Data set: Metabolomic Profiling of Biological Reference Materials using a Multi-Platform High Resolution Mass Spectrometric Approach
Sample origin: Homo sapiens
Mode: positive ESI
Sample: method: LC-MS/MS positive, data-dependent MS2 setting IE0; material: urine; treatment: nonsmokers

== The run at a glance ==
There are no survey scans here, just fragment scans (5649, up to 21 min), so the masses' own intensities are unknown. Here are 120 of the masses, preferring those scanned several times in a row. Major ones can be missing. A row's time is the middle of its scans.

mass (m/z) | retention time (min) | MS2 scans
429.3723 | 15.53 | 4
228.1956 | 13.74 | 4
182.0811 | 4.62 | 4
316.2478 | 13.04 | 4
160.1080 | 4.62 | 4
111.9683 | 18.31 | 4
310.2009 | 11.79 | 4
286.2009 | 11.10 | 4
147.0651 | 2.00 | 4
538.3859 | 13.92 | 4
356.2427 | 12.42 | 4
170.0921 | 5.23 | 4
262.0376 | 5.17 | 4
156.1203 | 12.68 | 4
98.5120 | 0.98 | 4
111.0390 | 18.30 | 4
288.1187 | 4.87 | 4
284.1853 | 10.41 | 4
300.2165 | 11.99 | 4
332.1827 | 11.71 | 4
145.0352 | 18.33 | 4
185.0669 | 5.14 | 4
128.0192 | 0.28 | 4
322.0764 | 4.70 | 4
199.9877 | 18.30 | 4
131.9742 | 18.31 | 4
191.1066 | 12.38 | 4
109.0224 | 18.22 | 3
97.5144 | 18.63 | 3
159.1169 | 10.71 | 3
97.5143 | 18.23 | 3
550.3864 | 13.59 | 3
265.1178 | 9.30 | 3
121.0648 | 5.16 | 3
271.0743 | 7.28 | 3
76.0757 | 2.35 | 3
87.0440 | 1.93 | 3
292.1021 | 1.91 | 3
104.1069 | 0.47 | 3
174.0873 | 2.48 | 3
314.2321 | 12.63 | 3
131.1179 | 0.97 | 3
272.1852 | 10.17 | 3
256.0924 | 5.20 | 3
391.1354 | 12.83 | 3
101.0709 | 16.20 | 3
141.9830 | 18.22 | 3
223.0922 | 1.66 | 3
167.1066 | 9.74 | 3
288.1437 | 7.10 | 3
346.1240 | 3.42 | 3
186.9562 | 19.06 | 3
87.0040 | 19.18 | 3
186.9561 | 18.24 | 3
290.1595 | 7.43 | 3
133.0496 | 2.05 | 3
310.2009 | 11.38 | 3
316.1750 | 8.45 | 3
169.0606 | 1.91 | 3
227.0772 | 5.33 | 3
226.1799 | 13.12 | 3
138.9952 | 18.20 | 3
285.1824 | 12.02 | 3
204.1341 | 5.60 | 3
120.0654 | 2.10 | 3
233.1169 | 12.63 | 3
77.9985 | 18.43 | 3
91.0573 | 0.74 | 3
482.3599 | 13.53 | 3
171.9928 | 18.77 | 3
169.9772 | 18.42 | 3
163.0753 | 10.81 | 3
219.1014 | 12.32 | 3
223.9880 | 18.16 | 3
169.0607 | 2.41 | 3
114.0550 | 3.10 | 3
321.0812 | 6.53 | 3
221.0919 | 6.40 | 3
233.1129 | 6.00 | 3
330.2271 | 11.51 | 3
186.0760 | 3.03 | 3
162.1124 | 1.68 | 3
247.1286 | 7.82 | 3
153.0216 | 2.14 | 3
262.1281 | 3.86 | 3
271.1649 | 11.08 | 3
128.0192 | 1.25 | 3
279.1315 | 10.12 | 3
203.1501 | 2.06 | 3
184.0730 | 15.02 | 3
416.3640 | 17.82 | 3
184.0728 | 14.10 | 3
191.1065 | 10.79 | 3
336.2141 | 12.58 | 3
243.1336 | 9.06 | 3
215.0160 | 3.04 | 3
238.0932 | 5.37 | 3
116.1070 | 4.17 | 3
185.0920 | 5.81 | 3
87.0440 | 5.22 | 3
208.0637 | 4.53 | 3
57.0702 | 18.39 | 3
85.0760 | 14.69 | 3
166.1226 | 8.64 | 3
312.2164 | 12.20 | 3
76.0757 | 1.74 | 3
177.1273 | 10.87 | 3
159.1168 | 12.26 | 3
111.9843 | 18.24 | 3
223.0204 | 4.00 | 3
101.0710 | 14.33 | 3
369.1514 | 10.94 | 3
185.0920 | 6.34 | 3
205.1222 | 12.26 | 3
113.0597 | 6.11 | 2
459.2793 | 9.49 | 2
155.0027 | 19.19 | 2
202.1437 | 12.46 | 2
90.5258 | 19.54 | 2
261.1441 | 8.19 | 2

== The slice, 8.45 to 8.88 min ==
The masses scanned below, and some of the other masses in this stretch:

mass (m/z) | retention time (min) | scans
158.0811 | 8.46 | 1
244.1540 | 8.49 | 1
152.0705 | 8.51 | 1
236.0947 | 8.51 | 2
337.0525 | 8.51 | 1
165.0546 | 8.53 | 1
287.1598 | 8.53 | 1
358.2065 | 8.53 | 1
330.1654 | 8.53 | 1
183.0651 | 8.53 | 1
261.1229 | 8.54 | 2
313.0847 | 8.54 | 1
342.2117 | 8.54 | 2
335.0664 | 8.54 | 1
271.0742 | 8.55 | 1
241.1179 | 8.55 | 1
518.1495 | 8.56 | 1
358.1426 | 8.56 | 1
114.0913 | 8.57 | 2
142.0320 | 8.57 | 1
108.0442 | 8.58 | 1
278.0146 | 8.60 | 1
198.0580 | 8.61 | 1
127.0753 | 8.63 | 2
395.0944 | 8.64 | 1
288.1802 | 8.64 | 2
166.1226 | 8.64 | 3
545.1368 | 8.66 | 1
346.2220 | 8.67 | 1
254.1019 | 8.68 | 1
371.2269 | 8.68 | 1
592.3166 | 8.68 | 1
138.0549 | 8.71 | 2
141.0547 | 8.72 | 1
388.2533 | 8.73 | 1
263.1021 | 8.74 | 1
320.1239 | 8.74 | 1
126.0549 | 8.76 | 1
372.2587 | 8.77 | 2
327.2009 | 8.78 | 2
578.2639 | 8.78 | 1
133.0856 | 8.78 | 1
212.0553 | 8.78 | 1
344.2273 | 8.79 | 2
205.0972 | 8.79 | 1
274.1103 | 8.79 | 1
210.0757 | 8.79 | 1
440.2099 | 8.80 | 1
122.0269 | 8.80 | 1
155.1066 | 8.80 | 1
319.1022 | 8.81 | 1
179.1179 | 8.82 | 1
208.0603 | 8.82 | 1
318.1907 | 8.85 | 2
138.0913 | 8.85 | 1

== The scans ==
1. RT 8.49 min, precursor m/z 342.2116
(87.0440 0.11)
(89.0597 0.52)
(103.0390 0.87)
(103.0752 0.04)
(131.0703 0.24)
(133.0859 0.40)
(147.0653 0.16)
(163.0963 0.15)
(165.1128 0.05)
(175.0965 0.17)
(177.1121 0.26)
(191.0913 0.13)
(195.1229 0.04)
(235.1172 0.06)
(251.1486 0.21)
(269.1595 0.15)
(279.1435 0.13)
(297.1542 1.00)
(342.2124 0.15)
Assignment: [M+NH4]+ of C14H28O8; a weak lead is CCOC(=O)COCCOCCOCCOCCOCCO or something close to it.
Peak formulas, by exact mass: 342.2124 = C14H32NO8+ precursor | 297.1542 = C12H25O8+ (C2H7N lost) | 279.1435 = C12H23O7+ | 269.1595 = C11H25O7+ (C3H7NO lost) | 251.1486 = C11H23O6+ (C3H9NO2 lost) | 195.1229 = C8H19O5+ | 177.1121 = C8H17O4+ | 175.0965 = C8H15O4+ | 165.1128 = C7H17O4+ | 163.0963 = C7H15O4+ | 147.0653 = C6H11O4+ | 133.0859 = C6H13O3+ | 131.0703 = C6H11O3+ | 103.0752 = C5H11O2+ | 103.0390 = C4H7O3+ | 89.0597 = C4H9O2+ | 87.0440 = C4H7O2+
Ranked candidates for C14H28O8 [M+NH4]+: CCOC(=O)COCCOCCOCCOCCOCCO 0.42 | other 0.58

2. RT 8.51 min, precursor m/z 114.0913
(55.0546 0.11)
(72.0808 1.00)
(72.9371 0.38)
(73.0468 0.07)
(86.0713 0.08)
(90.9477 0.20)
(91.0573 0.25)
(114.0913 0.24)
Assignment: Ion C6H12NO+, likely [M+H]+ of C6H11NO; structure open. This scan alone may not settle the call.
Peak formulas, by exact mass: 114.0913 = C6H12NO+ precursor | 72.0808 = C4H10N+ (C2H2O lost) | 55.0546 = C4H7+ (C2H5NO lost)
Ranked candidates: Caprolactam, OC1=NCCCCC1 as [M+H]+ 0.34 | Leucine, CC(C)CC(N)C(=O)O as [M+H-H2O]+ 0.05 | Aminocaproic acid, NCCCCCC(=O)O as [M+H-H2O]+ 0.04 | other 0.57

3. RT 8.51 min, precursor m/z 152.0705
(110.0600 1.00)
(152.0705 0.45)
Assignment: [M+H]+ of C8H9NO2; a weak lead is Acetaminophen, CC(=O)Nc1ccc(O)cc1 or something close to it.
Peak formulas, by exact mass: 152.0705 = C8H10NO2+ precursor | 110.0600 = C6H8NO+ (C2H2O lost)
Ranked candidates for C8H9NO2 [M+H]+: Acetaminophen, CC(=O)Nc1ccc(O)cc1 0.47 | 3-Acetamidophenol, CC(=O)Nc1cccc(O)c1 0.05 | other 0.48

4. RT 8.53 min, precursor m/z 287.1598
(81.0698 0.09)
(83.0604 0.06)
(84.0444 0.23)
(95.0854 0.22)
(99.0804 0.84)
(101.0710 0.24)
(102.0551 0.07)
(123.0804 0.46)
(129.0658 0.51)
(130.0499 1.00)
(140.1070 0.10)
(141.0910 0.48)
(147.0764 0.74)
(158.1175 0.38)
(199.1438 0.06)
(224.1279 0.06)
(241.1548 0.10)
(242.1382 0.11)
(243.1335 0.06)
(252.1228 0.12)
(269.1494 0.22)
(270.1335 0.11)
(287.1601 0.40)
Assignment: Ion C13H23N2O5+, likely [M+H]+ of C13H22N2O5; structure open. Likely class: Carboxylic acids and derivatives.
Peak formulas, by exact mass: 287.1601 = C13H23N2O5+ precursor | 270.1335 = C13H20NO5+ (NH3 lost) | 269.1494 = C13H21N2O4+ (H2O lost) | 252.1228 = C13H18NO4+ (H2O + NH3 lost) | 243.1335 = C11H19N2O4+ (C2H4O lost) | 242.1382 = C12H20NO4+ (CH3NO lost) | 241.1548 = C12H21N2O3+ (CH2O2 lost) | 224.1279 = C12H18NO3+ (CH5NO2 lost) | 199.1438 = C10H19N2O2+ (C3H4O3 lost) | 158.1175 = C8H16NO2+ | 147.0764 = C5H11N2O3+ | 141.0910 = C8H13O2+ | 140.1070 = C8H14NO+ | 130.0499 = C5H8NO3+ | 129.0658 = C5H9N2O2+ | 123.0804 = C8H11O+ | 102.0551 = C4H8NO2+ | 101.0710 = C4H9N2O+ | 99.0804 = C6H11O+ | 95.0854 = C7H11+ | 84.0444 = C4H6NO+ | 83.0604 = C4H7N2+ | 81.0698 = C6H9+

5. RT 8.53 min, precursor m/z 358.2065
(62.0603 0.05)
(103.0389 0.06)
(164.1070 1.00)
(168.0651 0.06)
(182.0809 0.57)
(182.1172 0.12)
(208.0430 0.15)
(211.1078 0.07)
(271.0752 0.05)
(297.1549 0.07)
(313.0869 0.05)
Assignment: Fragments with one fitting formula: 164.1070 C10H14NO+, 103.0389 C4H7O3+, 62.0603 C2H8NO+. Tentative formulas, best first: C14H32NO9+, score 0.36. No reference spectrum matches.

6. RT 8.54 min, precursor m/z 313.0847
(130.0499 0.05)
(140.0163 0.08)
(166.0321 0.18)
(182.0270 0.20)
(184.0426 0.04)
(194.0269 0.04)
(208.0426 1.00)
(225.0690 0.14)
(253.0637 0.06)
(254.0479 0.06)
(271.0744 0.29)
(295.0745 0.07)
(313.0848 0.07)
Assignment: [M+H]+ of C13H16N2O5S, probably Acetaminophen mercapturate, CC(=O)Nc1ccc(O)c(SCC(NC(C)=O)C(=O)O)c1. Likely class: Carboxylic acids and derivatives.
Peak formulas, by exact mass: 313.0848 = C13H17N2O5S+ precursor | 295.0745 = C13H15N2O4S+ (H2O lost) | 271.0744 = C11H15N2O4S+ (C2H2O lost) | 254.0479 = C11H12NO4S+ (C2H5NO lost) | 253.0637 = C11H13N2O3S+ (C2H4O2 lost) | 225.0690 = C10H13N2O2S+ (C3H4O3 lost) | 208.0426 = C10H10NO2S+ | 194.0269 = C9H8NO2S+ | 184.0426 = C8H10NO2S+ from *Sc1cc(NC(C)=O)ccc1O | 182.0270 = C8H8NO2S+ from *Sc1cc(NC(C)=O)ccc1O | 166.0321 = C8H8NOS+ | 140.0163 = C6H6NOS+ | 130.0499 = C5H8NO3+ from *CC(NC(C)=O)C(=O)O
Ranked candidates for C13H16N2O5S [M+H]+: Acetaminophen mercapturate, CC(=O)Nc1ccc(O)c(SCC(NC(C)=O)C(=O)O)c1 0.75 | other 0.25

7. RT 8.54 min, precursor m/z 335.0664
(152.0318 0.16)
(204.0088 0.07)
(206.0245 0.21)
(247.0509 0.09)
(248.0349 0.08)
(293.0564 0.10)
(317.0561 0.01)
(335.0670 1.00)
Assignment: Appears at about the same time as scan 6, and the two masses fit one molecule, C13H16N2O5S, as [M+H]+ there and [M+Na]+ here. [M+Na]+ of C13H16N2O5S, probably Acetaminophen mercapturate, CC(=O)Nc1ccc(O)c(SCC(NC(C)=O)C(=O)O)c1. Likely class: Carboxylic acids and derivatives.
Peak formulas, by exact mass: 335.0670 = C13H16N2NaO5S+ precursor | 317.0561 = C13H14N2NaO4S+ (H2O lost) | 293.0564 = C11H14N2NaO4S+ (C2H2O lost) | 248.0349 = C10H11NNaO3S+ (C3H5NO2 lost) | 247.0509 = C10H12N2NaO2S+ (C3H4O3 lost) | 206.0245 = C8H9NNaO2S+ | 204.0088 = C8H7NNaO2S+ | 152.0318 = C5H7NNaO3+
Ranked candidates for C13H16N2O5S [M+Na]+: Acetaminophen mercapturate, CC(=O)Nc1ccc(O)c(SCC(NC(C)=O)C(=O)O)c1 0.73 | other 0.27

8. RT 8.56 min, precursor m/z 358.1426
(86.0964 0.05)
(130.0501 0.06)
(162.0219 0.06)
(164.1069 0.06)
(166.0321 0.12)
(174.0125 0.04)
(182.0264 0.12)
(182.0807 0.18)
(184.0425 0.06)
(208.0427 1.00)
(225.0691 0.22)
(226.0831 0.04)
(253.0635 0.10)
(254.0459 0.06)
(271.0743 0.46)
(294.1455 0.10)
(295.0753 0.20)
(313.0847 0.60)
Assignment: Precursor loses C2H7N to 313.0847. Fragments with one fitting formula: 164.1069 C10H14NO+, 130.0501 C5H8NO3+. Tentative formulas, best first: C15H24N3O5S+, score 0.50. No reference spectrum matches.

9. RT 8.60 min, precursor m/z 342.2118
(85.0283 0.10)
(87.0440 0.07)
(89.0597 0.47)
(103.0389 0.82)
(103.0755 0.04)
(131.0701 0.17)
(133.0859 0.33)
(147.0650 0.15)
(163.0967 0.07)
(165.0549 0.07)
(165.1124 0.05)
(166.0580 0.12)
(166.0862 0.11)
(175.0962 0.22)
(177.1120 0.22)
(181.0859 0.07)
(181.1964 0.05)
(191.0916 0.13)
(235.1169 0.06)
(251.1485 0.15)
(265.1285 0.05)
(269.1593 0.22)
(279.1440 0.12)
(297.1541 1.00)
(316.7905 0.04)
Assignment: [M+NH4]+ of C14H28O8; a weak lead is CCOC(=O)COCCOCCOCCOCCOCCO or something close to it.
Peak formulas, by exact mass: 297.1541 = C12H25O8+ (C2H7N lost) | 279.1440 = C12H23O7+ | 269.1593 = C11H25O7+ (C3H7NO lost) | 265.1285 = C11H21O7+ | 251.1485 = C11H23O6+ (C3H9NO2 lost) | 181.0859 = C10H13O3+ | 177.1120 = C8H17O4+ | 175.0962 = C8H15O4+ | 166.0862 = C9H12NO2+ | 165.1124 = C7H17O4+ | 165.0549 = C9H9O3+ | 163.0967 = C7H15O4+ | 147.0650 = C6H11O4+ | 133.0859 = C6H13O3+ | 131.0701 = C6H11O3+ | 103.0755 = C5H11O2+ | 103.0389 = C4H7O3+ | 89.0597 = C4H9O2+ | 87.0440 = C4H7O2+ | 85.0283 = C4H5O2+
Ranked candidates for C14H28O8 [M+NH4]+: CCOC(=O)COCCOCCOCCOCCOCCO 0.42 | other 0.58

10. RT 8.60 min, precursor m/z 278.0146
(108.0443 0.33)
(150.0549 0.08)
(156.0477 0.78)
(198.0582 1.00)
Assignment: Tentatively 3-(methylthio)acetaminophen sulfate, CSc1cc(NC(C)=O)ccc1OS(=O)(=O)O (C9H11NO5S2, [M+H]+). Likely class: Organic sulfuric acids and derivatives.
Peak formulas, by exact mass: 198.0582 = C9H12NO2S+ (SO3 lost) | 156.0477 = C7H10NOS+ | 150.0549 = C8H8NO2+ | 108.0443 = C6H6NO+
Ranked candidates for C9H11NO5S2 [M+H]+: 3-(methylthio)acetaminophen sulfate, CSc1cc(NC(C)=O)ccc1OS(=O)(=O)O 0.58 | other 0.42

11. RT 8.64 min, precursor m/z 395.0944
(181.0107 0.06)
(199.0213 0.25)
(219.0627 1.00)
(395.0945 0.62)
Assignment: Ion C16H20NaO10+, likely [M+Na]+ of C16H20O10; structure open.
Peak formulas, by exact mass: 395.0945 = C16H20NaO10+ precursor | 219.0627 = C10H12NaO4+ | 199.0213 = C6H8NaO6+ | 181.0107 = C6H6NaO5+
Ranked candidates for C16H20O10 [M+Na]+: O=C(OCC(O)COC1OC(C(=O)O)C(O)C(O)C1O)c1ccccc1 0.12 | other 0.88

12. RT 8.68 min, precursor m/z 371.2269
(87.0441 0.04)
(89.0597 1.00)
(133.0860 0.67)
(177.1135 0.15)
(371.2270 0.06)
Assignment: [M+H]+ of C16H34O9: Octaethylene glycol, OCCOCCOCCOCCOCCOCCOCCOCCO. Likely class: Organooxygen compounds.
Peak formulas, by exact mass: 371.2270 = C16H35O9+ precursor | 133.0860 = C6H13O3+ from *CCOCCOCCO | 89.0597 = C4H9O2+ from *CCOCCO | 87.0441 = C4H7O2+
Ranked candidates for C16H34O9 [M+H]+: Octaethylene glycol, OCCOCCOCCOCCOCCOCCOCCOCCO 0.92 | other 0.08

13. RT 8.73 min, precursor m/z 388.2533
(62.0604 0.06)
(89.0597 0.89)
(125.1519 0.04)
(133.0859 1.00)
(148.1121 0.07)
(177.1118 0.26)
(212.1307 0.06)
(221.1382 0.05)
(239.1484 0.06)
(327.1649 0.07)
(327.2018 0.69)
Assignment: Comes out with scan 12, and together they fit one molecule, C16H34O9, as [M+H]+ there and [M+NH4]+ here. [M+NH4]+ of C16H34O9, probably Octaethylene glycol, OCCOCCOCCOCCOCCOCCOCCOCCO. Likely class: Organooxygen compounds.
Peak formulas, by exact mass: 327.2018 = C14H31O8+ from *OCCOCCOCCOCCOCCOCCOCCO | 239.1484 = C10H23O6+ from *OCCOCCOCCOCCOCCO | 177.1118 = C8H17O4+ from *CCOCCOCCOCCO | 133.0859 = C6H13O3+ from *CCOCCOCCO | 89.0597 = C4H9O2+ from *CCOCCO
Ranked candidates for C16H34O9 [M+NH4]+: Octaethylene glycol, OCCOCCOCCOCCOCCOCCOCCOCCO 0.87 | other 0.13

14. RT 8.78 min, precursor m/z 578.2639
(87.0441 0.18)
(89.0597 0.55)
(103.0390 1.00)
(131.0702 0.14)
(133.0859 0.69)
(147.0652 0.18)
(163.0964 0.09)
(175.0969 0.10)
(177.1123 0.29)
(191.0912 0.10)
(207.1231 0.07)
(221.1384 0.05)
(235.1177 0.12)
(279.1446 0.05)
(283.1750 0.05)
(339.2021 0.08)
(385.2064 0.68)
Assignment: Ion C22H44NO16+, likely [M+NH4]+ of C22H40O16; structure open. Likely class: Organooxygen compounds.
Peak formulas, by exact mass: 385.2064 = C16H33O10+ | 339.2021 = C15H31O8+ | 283.1750 = C12H27O7+ | 279.1446 = C12H23O7+ | 235.1177 = C10H19O6+ | 221.1384 = C10H21O5+ | 207.1231 = C9H19O5+ | 191.0912 = C8H15O5+ | 177.1123 = C8H17O4+ | 175.0969 = C8H15O4+ | 163.0964 = C7H15O4+ | 147.0652 = C6H11O4+ | 133.0859 = C6H13O3+ | 131.0702 = C6H11O3+ | 103.0390 = C4H7O3+ | 89.0597 = C4H9O2+ | 87.0441 = C4H7O2+
Ranked candidates for C22H40O16 [M+NH4]+: O=C(COCCOCCOCCOCCOCCOCCOCCO)OC1OC(C(=O)O)C(O)C(O)C1O (in silico) 0.14 | other 0.86

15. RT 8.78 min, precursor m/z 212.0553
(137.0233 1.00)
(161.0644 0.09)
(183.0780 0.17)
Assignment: Tentative composition C9H10NO5+.
Peak formulas, by exact mass: 137.0233 = C7H5O3+ (C2H5NO2 lost)

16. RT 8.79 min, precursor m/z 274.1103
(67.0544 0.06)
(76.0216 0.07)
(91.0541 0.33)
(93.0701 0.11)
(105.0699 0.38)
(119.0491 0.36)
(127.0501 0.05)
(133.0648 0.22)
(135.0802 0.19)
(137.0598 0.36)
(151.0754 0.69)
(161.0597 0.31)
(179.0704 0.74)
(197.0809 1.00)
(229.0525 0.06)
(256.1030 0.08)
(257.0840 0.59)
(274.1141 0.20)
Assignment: Tentative composition C12H20NO4S+.
Peak formulas, by exact mass: 257.0840 = C12H17O4S+ (NH3 lost) | 229.0525 = C10H13O4S+ (C2H7N lost) | 197.0809 = C10H13O4+ (C2H7NS lost) | 179.0704 = C10H11O3+ | 161.0597 = C10H9O2+ | 151.0754 = C9H11O2+ | 137.0598 = C8H9O2+ | 135.0802 = C9H11O+ | 133.0648 = C9H9O+ | 119.0491 = C8H7O+ | 105.0699 = C8H9+ | 93.0701 = C7H9+ | 91.0541 = C7H7+ | 76.0216 = C2H6NS+ | 67.0544 = C5H7+

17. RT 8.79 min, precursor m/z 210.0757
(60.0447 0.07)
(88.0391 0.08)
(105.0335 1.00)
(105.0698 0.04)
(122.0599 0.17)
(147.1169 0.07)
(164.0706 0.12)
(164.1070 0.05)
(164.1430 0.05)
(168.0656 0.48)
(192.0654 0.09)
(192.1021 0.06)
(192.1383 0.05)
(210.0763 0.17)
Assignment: Ion C10H12NO4+, likely [M+H]+ of C10H11NO4; structure open.
Peak formulas, by exact mass: 210.0763 = C10H12NO4+ precursor | 192.0654 = C10H10NO3+ (H2O lost) | 168.0656 = C8H10NO3+ (C2H2O lost) | 164.0706 = C9H10NO2+ (CH2O2 lost) | 122.0599 = C7H8NO+ (C3H4O3 lost) | 105.0698 = C8H9+ | 105.0335 = C7H5O+ | 88.0391 = C3H6NO2+ | 60.0447 = C2H6NO+
Ranked candidates for C10H11NO4 [M+H]+: 2-benzamido-3-hydroxypropanoic acid, O=C(NC(CO)C(=O)O)c1ccccc1 0.21 | other 0.79

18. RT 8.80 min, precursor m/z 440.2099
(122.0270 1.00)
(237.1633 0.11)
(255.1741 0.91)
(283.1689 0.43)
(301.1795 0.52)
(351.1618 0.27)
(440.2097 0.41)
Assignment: Tentative composition C22H34NO6S+.
Peak formulas, by exact mass: 440.2097 = C22H34NO6S+ precursor | 351.1618 = C19H27O4S+ (C3H7NO2 lost) | 301.1795 = C19H25O3+ | 283.1689 = C19H23O2+ | 255.1741 = C18H23O+ | 237.1633 = C18H21+ | 122.0270 = C3H8NO2S+

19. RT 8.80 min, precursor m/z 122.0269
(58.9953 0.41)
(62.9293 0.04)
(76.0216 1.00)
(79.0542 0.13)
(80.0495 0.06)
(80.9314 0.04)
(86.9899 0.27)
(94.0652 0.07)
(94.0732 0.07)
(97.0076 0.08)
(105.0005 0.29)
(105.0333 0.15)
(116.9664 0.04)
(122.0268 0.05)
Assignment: Composition C3H8NO2S+; not identified further. Possibly formed in the source.
Peak formulas, by exact mass: 122.0268 = C3H8NO2S+ precursor | 105.0005 = C3H5O2S+ (NH3 lost) | 86.9899 = C3H3OS+ (H2O + NH3 lost) | 76.0216 = C2H6NS+ (CH2O2 lost) | 58.9953 = C2H3S+ (CH5NO2 lost)

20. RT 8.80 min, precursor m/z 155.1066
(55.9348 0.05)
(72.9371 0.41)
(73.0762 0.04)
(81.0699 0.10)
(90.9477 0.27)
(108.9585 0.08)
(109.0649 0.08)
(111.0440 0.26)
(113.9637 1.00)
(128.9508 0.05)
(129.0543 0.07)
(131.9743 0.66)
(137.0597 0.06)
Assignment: Ion C9H15O2+, likely [M+H]+ of C9H14O2; structure open. Much of the strong signal is not assigned to this ion.

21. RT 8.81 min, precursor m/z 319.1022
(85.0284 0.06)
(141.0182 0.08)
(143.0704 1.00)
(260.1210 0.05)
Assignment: Ion C13H19O9+, likely [M+H]+ of C13H18O9; structure open.
Peak formulas, by exact mass: 143.0704 = C7H11O3+ | 141.0182 = C6H5O4+ | 85.0284 = C4H5O2+
Ranked candidates for C13H18O9 [M+H]+: CCC1OC(C)=C(OC2OC(C(=O)O)C(O)C(O)C2O)C1=O (in silico) 0.11 | CC1=C(OC2OC(C(=O)O)C(O)C(O)C2O)C(=O)CC(C)O1 (in silico) 0.04 | other 0.85

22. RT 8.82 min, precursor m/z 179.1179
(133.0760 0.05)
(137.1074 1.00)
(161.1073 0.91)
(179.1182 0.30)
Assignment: Composition C10H15N2O+; not identified further. Likely class: Benzene and substituted derivatives.
Peak formulas, by exact mass: 179.1182 = C10H15N2O+ precursor | 161.1073 = C10H13N2+ (H2O lost) | 137.1074 = C8H13N2+ (C2H2O lost) | 133.0760 = C8H9N2+ (C2H6O lost)

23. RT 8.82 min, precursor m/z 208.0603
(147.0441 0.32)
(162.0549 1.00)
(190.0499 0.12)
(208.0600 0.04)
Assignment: Composition C10H10NO4+; not identified further.
Peak formulas, by exact mass: 208.0600 = C10H10NO4+ precursor | 190.0499 = C10H8NO3+ (H2O lost) | 162.0549 = C9H8NO2+ (CH2O2 lost) | 147.0441 = C9H7O2+ (CH3NO2 lost)
Ranked candidates for C10H9NO4 [M+H]+: 6,8-dihydroxy-3,4-dihydroisoquinoline-3-carboxylic acid, O=C(O)C1Cc2cc(O)cc(O)c2C=N1 0.07 | 2-methyl-5,6-dioxo-1,3-dihydroindole-2-carboxylic acid, CC1(C(=O)O)CC2=CC(=O)C(=O)C=C2N1 0.05 | JS-1, O=C(O)C1Cc2cc(O)c(O)cc2C=N1 0.04 | other 0.84

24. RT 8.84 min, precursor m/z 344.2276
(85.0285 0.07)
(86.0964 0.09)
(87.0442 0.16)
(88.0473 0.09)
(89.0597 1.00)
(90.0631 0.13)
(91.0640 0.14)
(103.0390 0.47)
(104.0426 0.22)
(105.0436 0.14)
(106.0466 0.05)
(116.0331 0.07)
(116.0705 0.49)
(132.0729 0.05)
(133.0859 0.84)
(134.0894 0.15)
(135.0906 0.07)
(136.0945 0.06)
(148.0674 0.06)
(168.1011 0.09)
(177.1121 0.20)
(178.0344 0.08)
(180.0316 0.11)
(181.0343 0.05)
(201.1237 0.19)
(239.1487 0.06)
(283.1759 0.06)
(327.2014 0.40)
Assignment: Composition C14H34NO8+; not identified further. Likely class: Organooxygen compounds.
Peak formulas, by exact mass: 327.2014 = C14H31O8+ (NH3 lost) | 283.1759 = C12H27O7+ (C2H7NO lost) | 239.1487 = C10H23O6+ | 177.1121 = C8H17O4+ | 168.1011 = C9H14NO2+ | 133.0859 = C6H13O3+ | 103.0390 = C4H7O3+ | 89.0597 = C4H9O2+ | 87.0442 = C4H7O2+ | 85.0285 = C4H5O2+

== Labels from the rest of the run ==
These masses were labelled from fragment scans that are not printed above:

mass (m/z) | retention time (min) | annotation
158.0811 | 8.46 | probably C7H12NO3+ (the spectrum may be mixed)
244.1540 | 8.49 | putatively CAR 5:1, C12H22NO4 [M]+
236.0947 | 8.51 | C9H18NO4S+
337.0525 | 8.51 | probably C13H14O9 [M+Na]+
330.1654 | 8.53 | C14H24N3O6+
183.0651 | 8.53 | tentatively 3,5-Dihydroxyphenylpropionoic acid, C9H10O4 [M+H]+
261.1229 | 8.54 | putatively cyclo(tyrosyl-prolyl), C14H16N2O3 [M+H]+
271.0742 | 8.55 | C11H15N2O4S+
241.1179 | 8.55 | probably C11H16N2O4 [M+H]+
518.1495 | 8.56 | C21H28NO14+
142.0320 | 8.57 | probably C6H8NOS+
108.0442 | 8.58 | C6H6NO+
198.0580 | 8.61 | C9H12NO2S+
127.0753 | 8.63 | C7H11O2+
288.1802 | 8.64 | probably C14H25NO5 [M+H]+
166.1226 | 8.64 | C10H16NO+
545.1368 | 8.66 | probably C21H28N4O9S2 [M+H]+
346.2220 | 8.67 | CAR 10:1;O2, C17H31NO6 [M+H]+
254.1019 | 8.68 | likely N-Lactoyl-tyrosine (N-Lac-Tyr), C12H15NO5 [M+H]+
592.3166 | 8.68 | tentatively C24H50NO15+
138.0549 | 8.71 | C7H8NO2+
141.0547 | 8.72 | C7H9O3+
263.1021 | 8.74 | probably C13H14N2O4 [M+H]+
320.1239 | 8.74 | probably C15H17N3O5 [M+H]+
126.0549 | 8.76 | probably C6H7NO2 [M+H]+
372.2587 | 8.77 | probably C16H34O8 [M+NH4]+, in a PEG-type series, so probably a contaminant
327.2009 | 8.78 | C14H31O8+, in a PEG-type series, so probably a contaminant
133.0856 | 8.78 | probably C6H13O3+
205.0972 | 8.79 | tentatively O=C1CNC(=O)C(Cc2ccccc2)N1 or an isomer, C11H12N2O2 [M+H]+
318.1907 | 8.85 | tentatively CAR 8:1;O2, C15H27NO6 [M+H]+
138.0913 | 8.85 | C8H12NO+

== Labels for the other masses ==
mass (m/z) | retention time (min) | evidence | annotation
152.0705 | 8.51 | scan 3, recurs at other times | tentatively Acetaminophen or an isomer, C8H9NO2 [M+H]+ (perhaps background, or a peak's tail)
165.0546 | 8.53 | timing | probably [M+H-H2O]+ of the molecule that gives 183.0651 (tentatively 3,5-Dihydroxyphenylpropionoic acid)
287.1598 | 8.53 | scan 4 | probably C13H22N2O5 [M+H]+
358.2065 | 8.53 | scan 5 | not assigned
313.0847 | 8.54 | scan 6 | likely Acetaminophen mercapturate, C13H16N2O5S [M+H]+
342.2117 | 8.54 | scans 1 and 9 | tentatively CCOC(=O)COCCOCCOCCOCCOCCO or an isomer, C14H28O8 [M+NH4]+, usually a lab contaminant
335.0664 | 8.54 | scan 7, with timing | probably [M+Na]+ of the molecule that gives 313.0847 (likely Acetaminophen mercapturate)
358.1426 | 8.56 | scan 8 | not assigned
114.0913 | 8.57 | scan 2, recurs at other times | probably C6H11NO [M+H]+ (perhaps background, or a peak's tail)
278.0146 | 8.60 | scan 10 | tentatively 3-(methylthio)acetaminophen sulfate, C9H11NO5S2 [M+H]+
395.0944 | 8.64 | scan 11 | probably C16H20O10 [M+Na]+
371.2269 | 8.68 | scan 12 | Octaethylene glycol, C16H34O9 [M+H]+, usually a lab contaminant
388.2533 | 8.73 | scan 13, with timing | probably [M+NH4]+ of the molecule that gives 371.2269 (Octaethylene glycol), usually a lab contaminant
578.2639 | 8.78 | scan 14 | probably C22H40O16 [M+NH4]+
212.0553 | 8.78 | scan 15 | tentatively C9H10NO5+
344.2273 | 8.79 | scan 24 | C14H34NO8+
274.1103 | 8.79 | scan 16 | tentatively C12H20NO4S+
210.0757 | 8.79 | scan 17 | probably C10H11NO4 [M+H]+
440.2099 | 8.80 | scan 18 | tentatively C22H34NO6S+
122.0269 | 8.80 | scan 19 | probably C3H8NO2S+
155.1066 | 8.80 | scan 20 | probably C9H14O2 [M+H]+ (the spectrum may be mixed)
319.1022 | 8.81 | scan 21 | probably C13H18O9 [M+H]+
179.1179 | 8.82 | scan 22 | C10H15N2O+
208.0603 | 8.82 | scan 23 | C10H10NO4+

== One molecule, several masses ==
- At 8.53 min, 2 masses probably come from one molecule, tentatively 3,5-Dihydroxyphenylpropionoic acid (C9H10O4): 183.0651 [M+H]+ and 165.0546 [M+H-H2O]+.
- At 8.54 min, 2 masses probably come from one molecule, likely Acetaminophen mercapturate (C13H16N2O5S): 313.0847 [M+H]+ and 335.0664 [M+Na]+.
- At 8.68 min, 2 masses probably come from one molecule, Octaethylene glycol (C16H34O9), usually a lab contaminant: 371.2269 [M+H]+ and 388.2533 [M+NH4]+.